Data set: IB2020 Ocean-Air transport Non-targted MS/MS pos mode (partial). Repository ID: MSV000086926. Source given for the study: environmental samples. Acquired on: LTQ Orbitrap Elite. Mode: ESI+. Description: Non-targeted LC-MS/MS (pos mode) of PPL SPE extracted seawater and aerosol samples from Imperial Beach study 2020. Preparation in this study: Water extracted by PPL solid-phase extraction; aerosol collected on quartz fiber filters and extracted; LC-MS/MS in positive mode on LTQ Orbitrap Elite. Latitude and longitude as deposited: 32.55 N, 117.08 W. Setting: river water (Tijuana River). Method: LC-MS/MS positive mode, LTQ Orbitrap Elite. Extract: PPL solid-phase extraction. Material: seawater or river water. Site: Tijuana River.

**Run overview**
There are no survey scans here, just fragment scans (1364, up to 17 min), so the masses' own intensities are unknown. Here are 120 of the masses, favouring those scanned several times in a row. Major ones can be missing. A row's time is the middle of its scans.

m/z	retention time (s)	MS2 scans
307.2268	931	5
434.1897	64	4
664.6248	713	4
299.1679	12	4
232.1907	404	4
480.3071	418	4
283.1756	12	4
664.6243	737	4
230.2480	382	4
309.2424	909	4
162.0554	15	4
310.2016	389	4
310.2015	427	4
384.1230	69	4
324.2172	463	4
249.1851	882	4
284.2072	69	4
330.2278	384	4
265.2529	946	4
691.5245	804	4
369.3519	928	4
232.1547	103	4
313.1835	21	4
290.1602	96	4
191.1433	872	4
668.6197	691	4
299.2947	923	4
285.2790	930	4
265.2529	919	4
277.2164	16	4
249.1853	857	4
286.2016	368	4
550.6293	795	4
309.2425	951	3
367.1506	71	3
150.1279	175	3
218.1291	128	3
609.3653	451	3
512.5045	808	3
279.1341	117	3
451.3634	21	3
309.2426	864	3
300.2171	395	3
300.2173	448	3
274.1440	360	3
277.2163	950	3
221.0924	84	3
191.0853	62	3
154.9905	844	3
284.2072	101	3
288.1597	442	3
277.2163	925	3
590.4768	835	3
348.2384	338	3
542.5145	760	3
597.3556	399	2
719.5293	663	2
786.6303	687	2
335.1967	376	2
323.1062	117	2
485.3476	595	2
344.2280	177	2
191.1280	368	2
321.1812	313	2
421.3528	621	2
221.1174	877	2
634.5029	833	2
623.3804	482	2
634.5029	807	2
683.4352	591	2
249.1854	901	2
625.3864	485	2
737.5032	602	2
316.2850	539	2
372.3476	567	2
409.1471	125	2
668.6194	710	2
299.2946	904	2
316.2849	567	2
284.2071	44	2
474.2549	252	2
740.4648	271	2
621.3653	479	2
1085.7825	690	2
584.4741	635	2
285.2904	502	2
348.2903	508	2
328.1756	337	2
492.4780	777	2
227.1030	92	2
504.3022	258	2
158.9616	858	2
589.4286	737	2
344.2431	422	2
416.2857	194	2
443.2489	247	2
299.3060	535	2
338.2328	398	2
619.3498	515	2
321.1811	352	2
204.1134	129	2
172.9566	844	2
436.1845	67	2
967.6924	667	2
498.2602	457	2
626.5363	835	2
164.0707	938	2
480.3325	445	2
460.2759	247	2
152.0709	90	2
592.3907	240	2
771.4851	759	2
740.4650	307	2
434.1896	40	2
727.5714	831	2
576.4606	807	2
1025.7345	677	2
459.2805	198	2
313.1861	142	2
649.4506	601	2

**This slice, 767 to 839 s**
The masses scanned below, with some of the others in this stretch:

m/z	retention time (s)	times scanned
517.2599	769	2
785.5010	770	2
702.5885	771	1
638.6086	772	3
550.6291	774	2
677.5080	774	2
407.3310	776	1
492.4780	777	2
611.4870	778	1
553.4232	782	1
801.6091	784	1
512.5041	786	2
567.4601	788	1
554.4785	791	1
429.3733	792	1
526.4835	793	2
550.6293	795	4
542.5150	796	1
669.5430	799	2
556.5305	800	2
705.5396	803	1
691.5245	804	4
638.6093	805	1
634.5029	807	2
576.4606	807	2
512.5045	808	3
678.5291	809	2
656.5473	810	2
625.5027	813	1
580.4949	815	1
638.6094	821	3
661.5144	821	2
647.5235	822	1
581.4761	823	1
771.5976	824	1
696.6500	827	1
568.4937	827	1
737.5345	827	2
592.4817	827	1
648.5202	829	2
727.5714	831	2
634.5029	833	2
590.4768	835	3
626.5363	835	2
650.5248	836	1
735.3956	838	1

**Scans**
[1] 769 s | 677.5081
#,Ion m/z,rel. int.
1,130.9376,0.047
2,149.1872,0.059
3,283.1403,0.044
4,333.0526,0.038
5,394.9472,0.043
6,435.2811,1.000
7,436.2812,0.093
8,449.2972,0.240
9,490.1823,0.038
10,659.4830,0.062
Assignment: [M+Na]+ of C37H70N2O7; a weak lead is CC(C)CCCCCCCCCCCC(=O)OC(CCCCCCCCCCCC(C)C)CC(=O)NCC(=O)NC(CO)C(=O)O or something close to it. Confidence 0.50.
Structure candidates for C37H70N2O7 [M+Na]+, most likely first:
- 0.35 CC(C)CCCCCCCCCCCC(=O)OC(CCCCCCCCCCCC(C)C)CC(=O)NCC(=O)NC(CO)C(=O)O
- 0.06 NAGlySer 15:0/17:0, CCCCCCCCCCCCCCC(=O)OC(CCCCCCCC)CCCCCCCC(=O)NCC(=O)NC(CO)C(=O)O
- 0.59 none of these
Peak formulas, by exact mass:
- 435.2811: C22H40N2NaO5+
- 449.2972: C23H42N2NaO5+

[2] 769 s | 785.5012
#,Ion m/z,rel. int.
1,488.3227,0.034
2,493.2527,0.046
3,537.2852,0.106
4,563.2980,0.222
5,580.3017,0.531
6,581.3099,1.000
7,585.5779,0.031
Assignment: Ion C50H65N4O4+, likely [M+H]+ of C50H64N4O4; structure open. Confidence 0.74. Likely class: Tetrapyrroles and derivatives.
Structure candidates for C50H64N4O4 [M+H]+, most likely first:
- 0.26 CCCC1=C(C)c2cc3nc(cc4[nH]c(c5c6[nH]c(cc1n2)c(CC)c6C(O)=C5)C(CCC(=O)OCC=C(C)CCC=C(C)CCC=C(C)C)C4C)C(C)=C3C(C)O
- 0.24 CCC1=C(C)c2cc3[nH]c(c(C)c4nc(c5c6[nH]c(cc1n2)c(CC)c6C(=O)C5)C(CCC(=O)OCC=C(C)CCC=C(C)CCC=C(C)C)C4C)c(C)c3C(C)O
- 0.07 CC(C)=CCCC(C)=CCCC(C)=CCOC(=O)CCC1c2nc(cc3[nH]c(cc4nc(cc5[nH]c6c2CC(=O)c6c5C)C(CC(C)C)=C4C)c(C(C)O)c3C)C1C
- 0.43 none of these
Peak formulas, by exact mass:
- 563.2980: C35H39N4O3+
- 580.3017: C35H40N4O4+•
- 581.3099: C35H41N4O4+

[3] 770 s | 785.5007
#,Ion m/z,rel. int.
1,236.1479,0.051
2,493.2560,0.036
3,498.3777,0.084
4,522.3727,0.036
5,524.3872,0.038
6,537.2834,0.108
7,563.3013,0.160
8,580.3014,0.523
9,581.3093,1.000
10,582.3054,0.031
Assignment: Ion C50H65N4O4+, likely [M+H]+ of C50H64N4O4; structure open. Confidence 0.74. Likely class: Tetrapyrroles and derivatives.
Structure candidates for C50H64N4O4 [M+H]+, most likely first:
- 0.26 CCCC1=C(C)c2cc3nc(cc4[nH]c(c5c6[nH]c(cc1n2)c(CC)c6C(O)=C5)C(CCC(=O)OCC=C(C)CCC=C(C)CCC=C(C)C)C4C)C(C)=C3C(C)O
- 0.24 CCC1=C(C)c2cc3[nH]c(c(C)c4nc(c5c6[nH]c(cc1n2)c(CC)c6C(=O)C5)C(CCC(=O)OCC=C(C)CCC=C(C)CCC=C(C)C)C4C)c(C)c3C(C)O
- 0.07 CC(C)=CCCC(C)=CCCC(C)=CCOC(=O)CCC1c2nc(cc3[nH]c(cc4nc(cc5[nH]c6c2CC(=O)c6c5C)C(CC(C)C)=C4C)c(C(C)O)c3C)C1C
- 0.43 none of these
Peak formulas, by exact mass:
- 537.2834: C33H37N4O3+
- 563.3013: C37H41NO4+•
- 580.3014: C35H40N4O4+•
- 581.3093: C35H41N4O4+

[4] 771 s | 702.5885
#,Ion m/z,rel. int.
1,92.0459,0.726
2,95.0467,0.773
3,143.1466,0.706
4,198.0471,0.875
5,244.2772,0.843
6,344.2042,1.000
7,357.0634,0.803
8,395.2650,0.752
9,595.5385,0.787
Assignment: Composition C40H80NO8+; not identified further. This scan alone may not settle the call.

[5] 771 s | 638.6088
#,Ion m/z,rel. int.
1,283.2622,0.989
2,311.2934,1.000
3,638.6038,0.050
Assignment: Tentative composition C40H80NO4+. This scan alone may not settle the call. Confidence 0.83.
Peak formulas, by exact mass:
- 283.2622: C18H35O2+
- 311.2934: C20H39O2+
- 638.6038: C40H80NO4+ (precursor)

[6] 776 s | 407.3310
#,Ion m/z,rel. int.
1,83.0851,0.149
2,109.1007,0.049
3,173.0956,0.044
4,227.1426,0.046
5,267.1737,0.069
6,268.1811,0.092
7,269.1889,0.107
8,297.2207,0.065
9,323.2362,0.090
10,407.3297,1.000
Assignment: Composition C29H43O+; not identified further. Confidence 0.99. Likely class: Steroids and steroid derivatives.
Peak formulas, by exact mass:
- 83.0851: C6H11+
- 109.1007: C8H13+
- 173.0956: C12H13O+
- 227.1426: C16H19O+
- 267.1737: C19H23O+
- 268.1811: C19H24O+•
- 269.1889: C19H25O+
- 297.2207: C21H29O+
- 323.2362: C23H31O+
- 407.3297: C29H43O+ (precursor)

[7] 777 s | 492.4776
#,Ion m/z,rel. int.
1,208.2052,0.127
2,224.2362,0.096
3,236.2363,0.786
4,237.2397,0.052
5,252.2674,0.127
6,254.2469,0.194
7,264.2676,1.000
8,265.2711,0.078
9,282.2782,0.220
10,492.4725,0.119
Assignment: Lipid: Cer 32:1;O2 (C32H63NO3, [M+H-H2O]+). Only the total of carbons and double bonds is known.
Peak formulas, by exact mass:
- 208.2052: C14H26N+
- 224.2362: C15H30N+
- 236.2363: C16H30N+
- 252.2674: C17H34N+
- 254.2469: C16H32NO+
- 264.2676: C18H34N+
- 282.2782: C18H36NO+
- 492.4725: C32H62NO2+ (precursor)

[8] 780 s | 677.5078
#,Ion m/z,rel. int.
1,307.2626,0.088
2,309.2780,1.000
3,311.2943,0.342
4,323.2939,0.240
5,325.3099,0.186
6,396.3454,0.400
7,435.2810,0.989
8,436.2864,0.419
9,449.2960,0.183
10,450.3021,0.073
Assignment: Ion C37H70N2NaO7+, likely [M+Na]+ of C37H70N2O7; structure open. Confidence 0.87. Likely class: Carboxylic acids and derivatives. This scan alone may not settle the call.
Structure candidates for C37H70N2O7 [M+Na]+, most likely first:
- 0.39 CC(C)CCCCCCCCCCCC(=O)OC(CCCCCCCCCCCC(C)C)CC(=O)NCC(=O)NC(CO)C(=O)O
- 0.06 NAGlySer 15:0/17:0, CCCCCCCCCCCCCCC(=O)OC(CCCCCCCC)CCCCCCCC(=O)NCC(=O)NC(CO)C(=O)O
- 0.04 CCCC(C)CCCCCCCCCC(CC(=O)NCC(=O)NC(CO)C(=O)O)OC(=O)CCCCCCCCCCCC(C)C
- 0.51 none of these
Peak formulas, by exact mass:
- 307.2626: C20H35O2+
- 309.2780: C20H37O2+
- 323.2939: C21H39O2+
- 396.3454: C24H46NO3+
- 435.2810: C22H40N2NaO5+
- 449.2960: C23H42N2NaO5+

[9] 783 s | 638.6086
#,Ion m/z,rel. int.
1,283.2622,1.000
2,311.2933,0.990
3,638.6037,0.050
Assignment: Tentative composition C40H80NO4+. Confidence 0.79.
Peak formulas, by exact mass:
- 283.2622: C18H35O2+
- 311.2933: C20H39O2+
- 638.6037: C40H80NO4+ (precursor)

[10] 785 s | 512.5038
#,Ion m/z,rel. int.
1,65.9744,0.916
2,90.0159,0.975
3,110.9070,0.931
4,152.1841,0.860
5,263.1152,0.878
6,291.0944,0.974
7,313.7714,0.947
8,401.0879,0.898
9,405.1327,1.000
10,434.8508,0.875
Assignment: Composition C32H66NO3+; not identified further. This scan alone may not settle the call.

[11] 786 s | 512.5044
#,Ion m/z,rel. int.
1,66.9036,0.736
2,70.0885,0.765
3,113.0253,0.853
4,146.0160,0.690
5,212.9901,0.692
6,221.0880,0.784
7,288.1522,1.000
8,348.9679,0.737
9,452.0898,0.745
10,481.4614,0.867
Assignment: Composition C32H66NO3+; not identified further. This scan alone may not settle the call.

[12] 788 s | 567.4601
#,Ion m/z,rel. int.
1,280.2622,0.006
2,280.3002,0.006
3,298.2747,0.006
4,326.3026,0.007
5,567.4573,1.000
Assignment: Tentative composition C32H64NaO6+. Another ion of the same compound would help confirm this.

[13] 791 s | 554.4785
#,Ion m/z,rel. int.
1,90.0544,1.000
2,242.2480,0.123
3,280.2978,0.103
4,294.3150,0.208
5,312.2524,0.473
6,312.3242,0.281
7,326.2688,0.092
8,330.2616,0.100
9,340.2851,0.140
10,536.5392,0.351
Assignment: Ion C33H64NO5+, likely [M+H]+ of C33H63NO5; structure open. Confidence 0.92. Likely class: Carboxylic acids and derivatives.
Structure candidates for C33H63NO5 [M+H]+, most likely first:
- 0.21 COC(=O)CNC(=O)CC(CCCCCCCCCC(C)C)OC(=O)CCCCCCCCCCCC(C)C (in silico)
- 0.79 none of these
Peak formulas, by exact mass:
- 90.0544: C3H8NO2+
- 280.2978: C19H38N+
- 294.3150: C20H40N+
- 312.2524: C18H34NO3+
- 312.3242: C20H42NO+
- 330.2616: C18H36NO4+

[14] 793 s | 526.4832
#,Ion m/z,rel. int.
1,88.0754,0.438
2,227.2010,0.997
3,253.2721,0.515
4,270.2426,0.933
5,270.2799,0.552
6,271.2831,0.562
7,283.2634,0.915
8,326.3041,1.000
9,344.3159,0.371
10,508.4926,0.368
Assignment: Tentative composition C32H64NO4+.

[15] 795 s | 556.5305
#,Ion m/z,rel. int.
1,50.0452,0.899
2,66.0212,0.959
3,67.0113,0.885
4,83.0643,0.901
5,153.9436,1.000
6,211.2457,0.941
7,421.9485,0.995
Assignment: Composition C34H70NO4+; not identified further. This scan alone may not settle the call.

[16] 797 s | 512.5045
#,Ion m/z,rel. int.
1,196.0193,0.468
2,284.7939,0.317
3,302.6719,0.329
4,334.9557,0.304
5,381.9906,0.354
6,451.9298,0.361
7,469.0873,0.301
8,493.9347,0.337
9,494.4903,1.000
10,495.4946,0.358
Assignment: Tentative composition C32H66NO3+.

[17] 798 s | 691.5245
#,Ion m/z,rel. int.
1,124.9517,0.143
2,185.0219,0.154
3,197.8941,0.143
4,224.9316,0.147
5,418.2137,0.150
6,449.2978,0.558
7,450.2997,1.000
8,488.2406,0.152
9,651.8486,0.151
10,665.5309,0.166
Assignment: Composition C38H72N2NaO7+; not identified further. This scan alone may not settle the call. Much of the strong signal is not assigned to this ion.

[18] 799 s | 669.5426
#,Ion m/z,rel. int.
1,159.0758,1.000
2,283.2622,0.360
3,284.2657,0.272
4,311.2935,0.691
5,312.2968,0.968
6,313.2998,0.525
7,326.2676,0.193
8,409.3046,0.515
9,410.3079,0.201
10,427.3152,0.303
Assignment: Tentative composition C38H73N2O7+. Confidence 0.66.
Structure candidates for C38H72N2O7 [M+H]+, most likely first:
- 0.28 CC(C)CCCCCCCCCCCC(=O)OC(CCCCCCCCCCCC(C)C)CC(=O)NCC(=O)NC(C(=O)O)C(C)O
- 0.72 none of these
Peak formulas, by exact mass:
- 159.0758: C6H11N2O3+
- 283.2622: C18H35O2+
- 311.2935: C20H39O2+
- 326.2676: C19H36NO3+
- 409.3046: C23H41N2O4+
- 427.3152: C23H43N2O5+

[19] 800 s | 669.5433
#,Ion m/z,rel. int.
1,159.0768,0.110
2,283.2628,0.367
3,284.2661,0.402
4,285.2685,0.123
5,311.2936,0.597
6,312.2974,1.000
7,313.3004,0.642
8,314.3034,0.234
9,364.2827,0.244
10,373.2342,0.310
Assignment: Tentative composition C38H73N2O7+.

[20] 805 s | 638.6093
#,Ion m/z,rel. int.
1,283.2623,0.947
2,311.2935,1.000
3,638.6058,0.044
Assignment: Tentative composition C40H80NO4+. This scan alone may not settle the call. Confidence 0.83.
Peak formulas, by exact mass:
- 283.2623: C18H35O2+
- 311.2935: C20H39O2+
- 638.6058: C40H80NO4+ (precursor)

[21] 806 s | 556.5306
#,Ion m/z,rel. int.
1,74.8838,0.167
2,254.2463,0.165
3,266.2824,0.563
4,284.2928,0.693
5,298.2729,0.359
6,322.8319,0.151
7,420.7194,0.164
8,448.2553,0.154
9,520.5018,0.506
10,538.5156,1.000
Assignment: Likely the lipid Cer 34:0;O3 (C34H69NO4, [M+H]+). Confidence 0.76.
Peak formulas, by exact mass:
- 254.2463: C16H32NO+
- 266.2824: C18H36N+
- 284.2928: C18H38NO+
- 298.2729: C18H36NO2+
- 538.5156: C34H68NO3+

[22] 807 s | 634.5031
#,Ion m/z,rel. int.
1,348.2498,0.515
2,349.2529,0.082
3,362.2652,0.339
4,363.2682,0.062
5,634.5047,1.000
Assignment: Tentative formulas, best first: C38H68NO6+, score 0.11.

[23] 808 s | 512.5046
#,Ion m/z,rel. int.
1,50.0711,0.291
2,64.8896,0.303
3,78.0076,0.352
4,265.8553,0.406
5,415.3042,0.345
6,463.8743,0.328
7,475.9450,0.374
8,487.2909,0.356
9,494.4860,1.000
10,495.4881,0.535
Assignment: Composition C32H66NO3+; not identified further. This scan alone may not settle the call.

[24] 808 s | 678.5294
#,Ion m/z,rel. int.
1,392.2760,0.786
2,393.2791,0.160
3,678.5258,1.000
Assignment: Ion C38H73NNaO7+, likely [M+Na]+ of C38H73NO7; structure open. Confidence 0.77.
Peak formulas, by exact mass:
- 392.2760: C21H39NNaO4+
- 678.5258: C38H73NNaO7+ (precursor)

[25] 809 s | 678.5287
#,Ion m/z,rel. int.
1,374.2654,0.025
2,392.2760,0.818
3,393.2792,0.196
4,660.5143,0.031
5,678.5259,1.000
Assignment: Ion C38H73NNaO7+, likely [M+Na]+ of C38H73NO7; structure open. Confidence 0.77.
Peak formulas, by exact mass:
- 392.2760: C21H39NNaO4+
- 678.5259: C38H73NNaO7+ (precursor)

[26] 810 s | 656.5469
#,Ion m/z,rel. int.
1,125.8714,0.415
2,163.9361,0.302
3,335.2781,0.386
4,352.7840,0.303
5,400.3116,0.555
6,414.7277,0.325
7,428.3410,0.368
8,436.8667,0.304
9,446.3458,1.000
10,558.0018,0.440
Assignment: Appears at about the same time as scan 24, and the two masses fit one molecule, C38H73NO7, as [M+Na]+ there and [M+H]+ here. So this ion is probably C38H74NO7+.

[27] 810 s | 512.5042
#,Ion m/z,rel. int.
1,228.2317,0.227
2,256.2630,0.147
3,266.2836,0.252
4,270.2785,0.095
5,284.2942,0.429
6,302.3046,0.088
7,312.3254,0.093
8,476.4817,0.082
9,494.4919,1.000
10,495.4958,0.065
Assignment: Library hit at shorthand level: Cer 32:0;O2 | C32H65NO3 | [M+H]+. Sum composition; the individual chains are not resolved. Class: ceramide.
Peak formulas, by exact mass:
- 228.2317: C14H30NO+
- 256.2630: C16H34NO+
- 266.2836: C18H36N+
- 284.2942: C18H38NO+
- 302.3046: C18H40NO2+
- 476.4817: C32H62NO+
- 494.4919: C32H64NO2+

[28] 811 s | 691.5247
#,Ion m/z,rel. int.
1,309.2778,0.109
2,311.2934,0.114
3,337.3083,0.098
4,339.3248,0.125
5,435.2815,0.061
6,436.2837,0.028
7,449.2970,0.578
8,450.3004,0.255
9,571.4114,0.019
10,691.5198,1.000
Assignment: Ion C38H72N2NaO7+, likely [M+Na]+ of C38H72N2O7; structure open. Confidence 0.87.
Structure candidates for C38H72N2O7 [M+Na]+, most likely first:
- 0.10 CC(C)CCCCCCCCCCCC(=O)OC(CCCCCCCCCCCC(C)C)CC(=O)NCCC(=O)NC(CO)C(=O)O
- 0.10 COC(=O)C(CO)NC(=O)CNC(=O)CC(CCCCCCCCCCCC(C)C)OC(=O)CCCCCCCCCCCC(C)C (in silico)
- 0.04 CC(C)CCCCCCCCCCCC(=O)OC(CCCCCCCCCCCC(C)C)CC(=O)NCC(=O)NC(C(=O)O)C(C)O
- 0.03 CC(C)CCCCCCCCCCCCC(CC(=O)NCC(=O)NC(CO)C(=O)O)OC(=O)CCCCCCCCCCCC(C)C (in silico)
- 0.73 none of these
Peak formulas, by exact mass:
- 309.2778: C20H37O2+
- 311.2934: C20H39O2+
- 337.3083: C22H41O2+
- 339.3248: C22H43O2+
- 435.2815: C22H40N2NaO5+
- 449.2970: C23H42N2NaO5+
- 691.5198: C38H72N2NaO7+ (precursor)

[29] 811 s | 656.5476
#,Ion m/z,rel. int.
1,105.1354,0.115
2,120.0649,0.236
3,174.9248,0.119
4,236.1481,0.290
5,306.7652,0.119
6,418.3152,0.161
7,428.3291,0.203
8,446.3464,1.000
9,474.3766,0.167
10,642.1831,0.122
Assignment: Appears at about the same time as scan 24, and the two masses fit one molecule, C38H73NO7, as [M+Na]+ there and [M+H]+ here. That would make the ion C38H74NO7+.
Peak formulas, by exact mass:
- 120.0649: C4H10NO3+
- 236.1481: C10H22NO5+
- 418.3152: C22H44NO6+
- 446.3464: C24H48NO6+
- 474.3766: C26H52NO6+

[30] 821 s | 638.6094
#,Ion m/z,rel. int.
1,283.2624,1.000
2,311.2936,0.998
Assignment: Tentative composition C40H80NO4+. This scan alone may not settle the call. Confidence 0.83.
Peak formulas, by exact mass:
- 283.2624: C18H35O2+
- 311.2936: C20H39O2+

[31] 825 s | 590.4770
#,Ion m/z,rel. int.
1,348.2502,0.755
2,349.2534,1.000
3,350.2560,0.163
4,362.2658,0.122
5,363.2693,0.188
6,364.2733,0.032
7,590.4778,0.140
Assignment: Composition C34H65NNaO5+; not identified further. Another ion of the same compound would help confirm this. Much of the strong signal is not assigned to this ion.

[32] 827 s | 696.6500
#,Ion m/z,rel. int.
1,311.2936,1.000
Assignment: Composition C43H86NO5+; not identified further. Confidence 0.97.
Peak formulas, by exact mass:
- 311.2936: C20H39O2+

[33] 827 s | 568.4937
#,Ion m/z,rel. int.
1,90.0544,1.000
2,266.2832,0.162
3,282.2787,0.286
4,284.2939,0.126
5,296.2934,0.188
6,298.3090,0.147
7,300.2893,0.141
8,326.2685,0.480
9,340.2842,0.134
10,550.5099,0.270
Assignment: Ion C34H66NO5+, likely [M+H]+ of C34H65NO5; structure open. Confidence 0.99. Likely class: Carboxylic acids and derivatives.
Peak formulas, by exact mass:
- 90.0544: C3H8NO2+
- 266.2832: C18H36N+
- 282.2787: C18H36NO+
- 284.2939: C18H38NO+
- 296.2934: C19H38NO+
- 298.3090: C19H40NO+
- 300.2893: C18H38NO2+
- 326.2685: C19H36NO3+
- 340.2842: C20H38NO3+

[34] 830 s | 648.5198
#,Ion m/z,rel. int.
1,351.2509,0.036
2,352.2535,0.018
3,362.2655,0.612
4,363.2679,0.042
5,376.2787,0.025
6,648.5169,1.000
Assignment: Tentative composition C37H71NNaO6+. Confidence 0.52.
Peak formulas, by exact mass:
- 351.2509: C21H35O4+
- 362.2655: C20H37NNaO3+
- 648.5169: C37H71NNaO6+ (precursor)

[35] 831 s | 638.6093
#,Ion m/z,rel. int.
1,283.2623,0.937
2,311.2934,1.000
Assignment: Composition C40H80NO4+; not identified further. This scan alone may not settle the call. Confidence 0.92.
Peak formulas, by exact mass:
- 283.2623: C18H35O2+
- 311.2934: C20H39O2+

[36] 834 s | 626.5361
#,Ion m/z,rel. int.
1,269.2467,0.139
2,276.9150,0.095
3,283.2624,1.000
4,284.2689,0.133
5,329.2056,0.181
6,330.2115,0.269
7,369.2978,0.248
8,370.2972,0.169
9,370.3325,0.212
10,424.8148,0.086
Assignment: Tentative composition C37H72NO6+. Confidence 0.87. Likely class: Carboxylic acids and derivatives. This scan alone may not settle the call.
Peak formulas, by exact mass:
- 269.2467: C17H33O2+
- 283.2624: C18H35O2+
- 369.2978: C22H41O4+

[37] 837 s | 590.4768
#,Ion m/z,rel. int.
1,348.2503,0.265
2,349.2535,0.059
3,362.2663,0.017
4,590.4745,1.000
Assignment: Ion C34H65NNaO5+, likely [M+Na]+ of C34H65NO5; structure open. Confidence 0.99. Likely class: Carboxylic acids and derivatives.
Peak formulas, by exact mass:
- 348.2503: C19H35NNaO3+
- 590.4745: C34H65NNaO5+ (precursor)

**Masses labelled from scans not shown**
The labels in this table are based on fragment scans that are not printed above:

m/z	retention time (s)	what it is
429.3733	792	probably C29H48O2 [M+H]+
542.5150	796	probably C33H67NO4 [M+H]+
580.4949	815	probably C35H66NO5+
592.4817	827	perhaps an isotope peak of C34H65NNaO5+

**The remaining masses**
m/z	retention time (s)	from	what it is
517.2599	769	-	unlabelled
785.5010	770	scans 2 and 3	probably C50H64N4O4 [M+H]+
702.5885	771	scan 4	probably C40H80NO8+
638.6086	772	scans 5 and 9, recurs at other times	tentatively C40H80NO4+ (perhaps background, or a peak's tail)
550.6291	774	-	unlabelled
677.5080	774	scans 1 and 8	tentatively CC(C)CCCCCCCCCCCC(=O)OC(CCCCCCCCCCCC(C)C)CC(=O)NCC(=O)NC(CO)C(=O)O or an isomer, C37H70N2O7 [M+Na]+
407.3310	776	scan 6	C29H43O+
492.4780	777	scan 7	Cer 32:1;O2, C32H63NO3 [M+H-H2O]+
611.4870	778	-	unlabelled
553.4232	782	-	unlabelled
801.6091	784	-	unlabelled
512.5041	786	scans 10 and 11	probably C32H66NO3+
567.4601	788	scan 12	tentatively C32H64NaO6+
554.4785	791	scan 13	probably C33H63NO5 [M+H]+
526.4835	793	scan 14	tentatively C32H64NO4+
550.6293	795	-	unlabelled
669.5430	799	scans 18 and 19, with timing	probably [M+H]+ of the molecule that gives 691.5245 (C38H72N2O7)
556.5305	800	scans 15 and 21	likely Cer 34:0;O3, C34H69NO4 [M+H]+
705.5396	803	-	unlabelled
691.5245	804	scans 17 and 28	probably C38H72N2O7 [M+Na]+
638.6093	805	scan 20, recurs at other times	tentatively C40H80NO4+ (perhaps background, or a peak's tail)
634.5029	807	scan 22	unlabelled
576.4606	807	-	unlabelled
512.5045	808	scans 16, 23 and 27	putatively Cer 32:0;O2, C32H65NO3 [M+H]+
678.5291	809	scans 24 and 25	probably C38H73NO7 [M+Na]+
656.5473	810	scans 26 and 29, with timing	probably [M+H]+ of the molecule that gives 678.5291 (C38H73NO7)
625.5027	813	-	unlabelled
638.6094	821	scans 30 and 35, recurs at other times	tentatively C40H80NO4+ (perhaps background, or a peak's tail)
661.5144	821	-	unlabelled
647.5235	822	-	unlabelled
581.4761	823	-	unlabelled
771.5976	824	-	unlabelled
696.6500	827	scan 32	C43H86NO5+
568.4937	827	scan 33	probably C34H65NO5 [M+H]+
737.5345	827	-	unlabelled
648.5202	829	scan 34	tentatively C37H71NNaO6+
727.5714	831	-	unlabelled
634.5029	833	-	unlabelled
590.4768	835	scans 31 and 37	probably C34H65NO5 [M+Na]+
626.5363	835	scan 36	tentatively C37H72NO6+
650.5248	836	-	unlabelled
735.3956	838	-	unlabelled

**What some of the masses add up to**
- At 804 s, 2 masses probably come from one molecule, C38H72N2O7: 691.5245 [M+Na]+ and 669.5430 [M+H]+.
- At 809 s, 2 masses probably come from one molecule, C38H73NO7: 678.5291 [M+Na]+ and 656.5473 [M+H]+.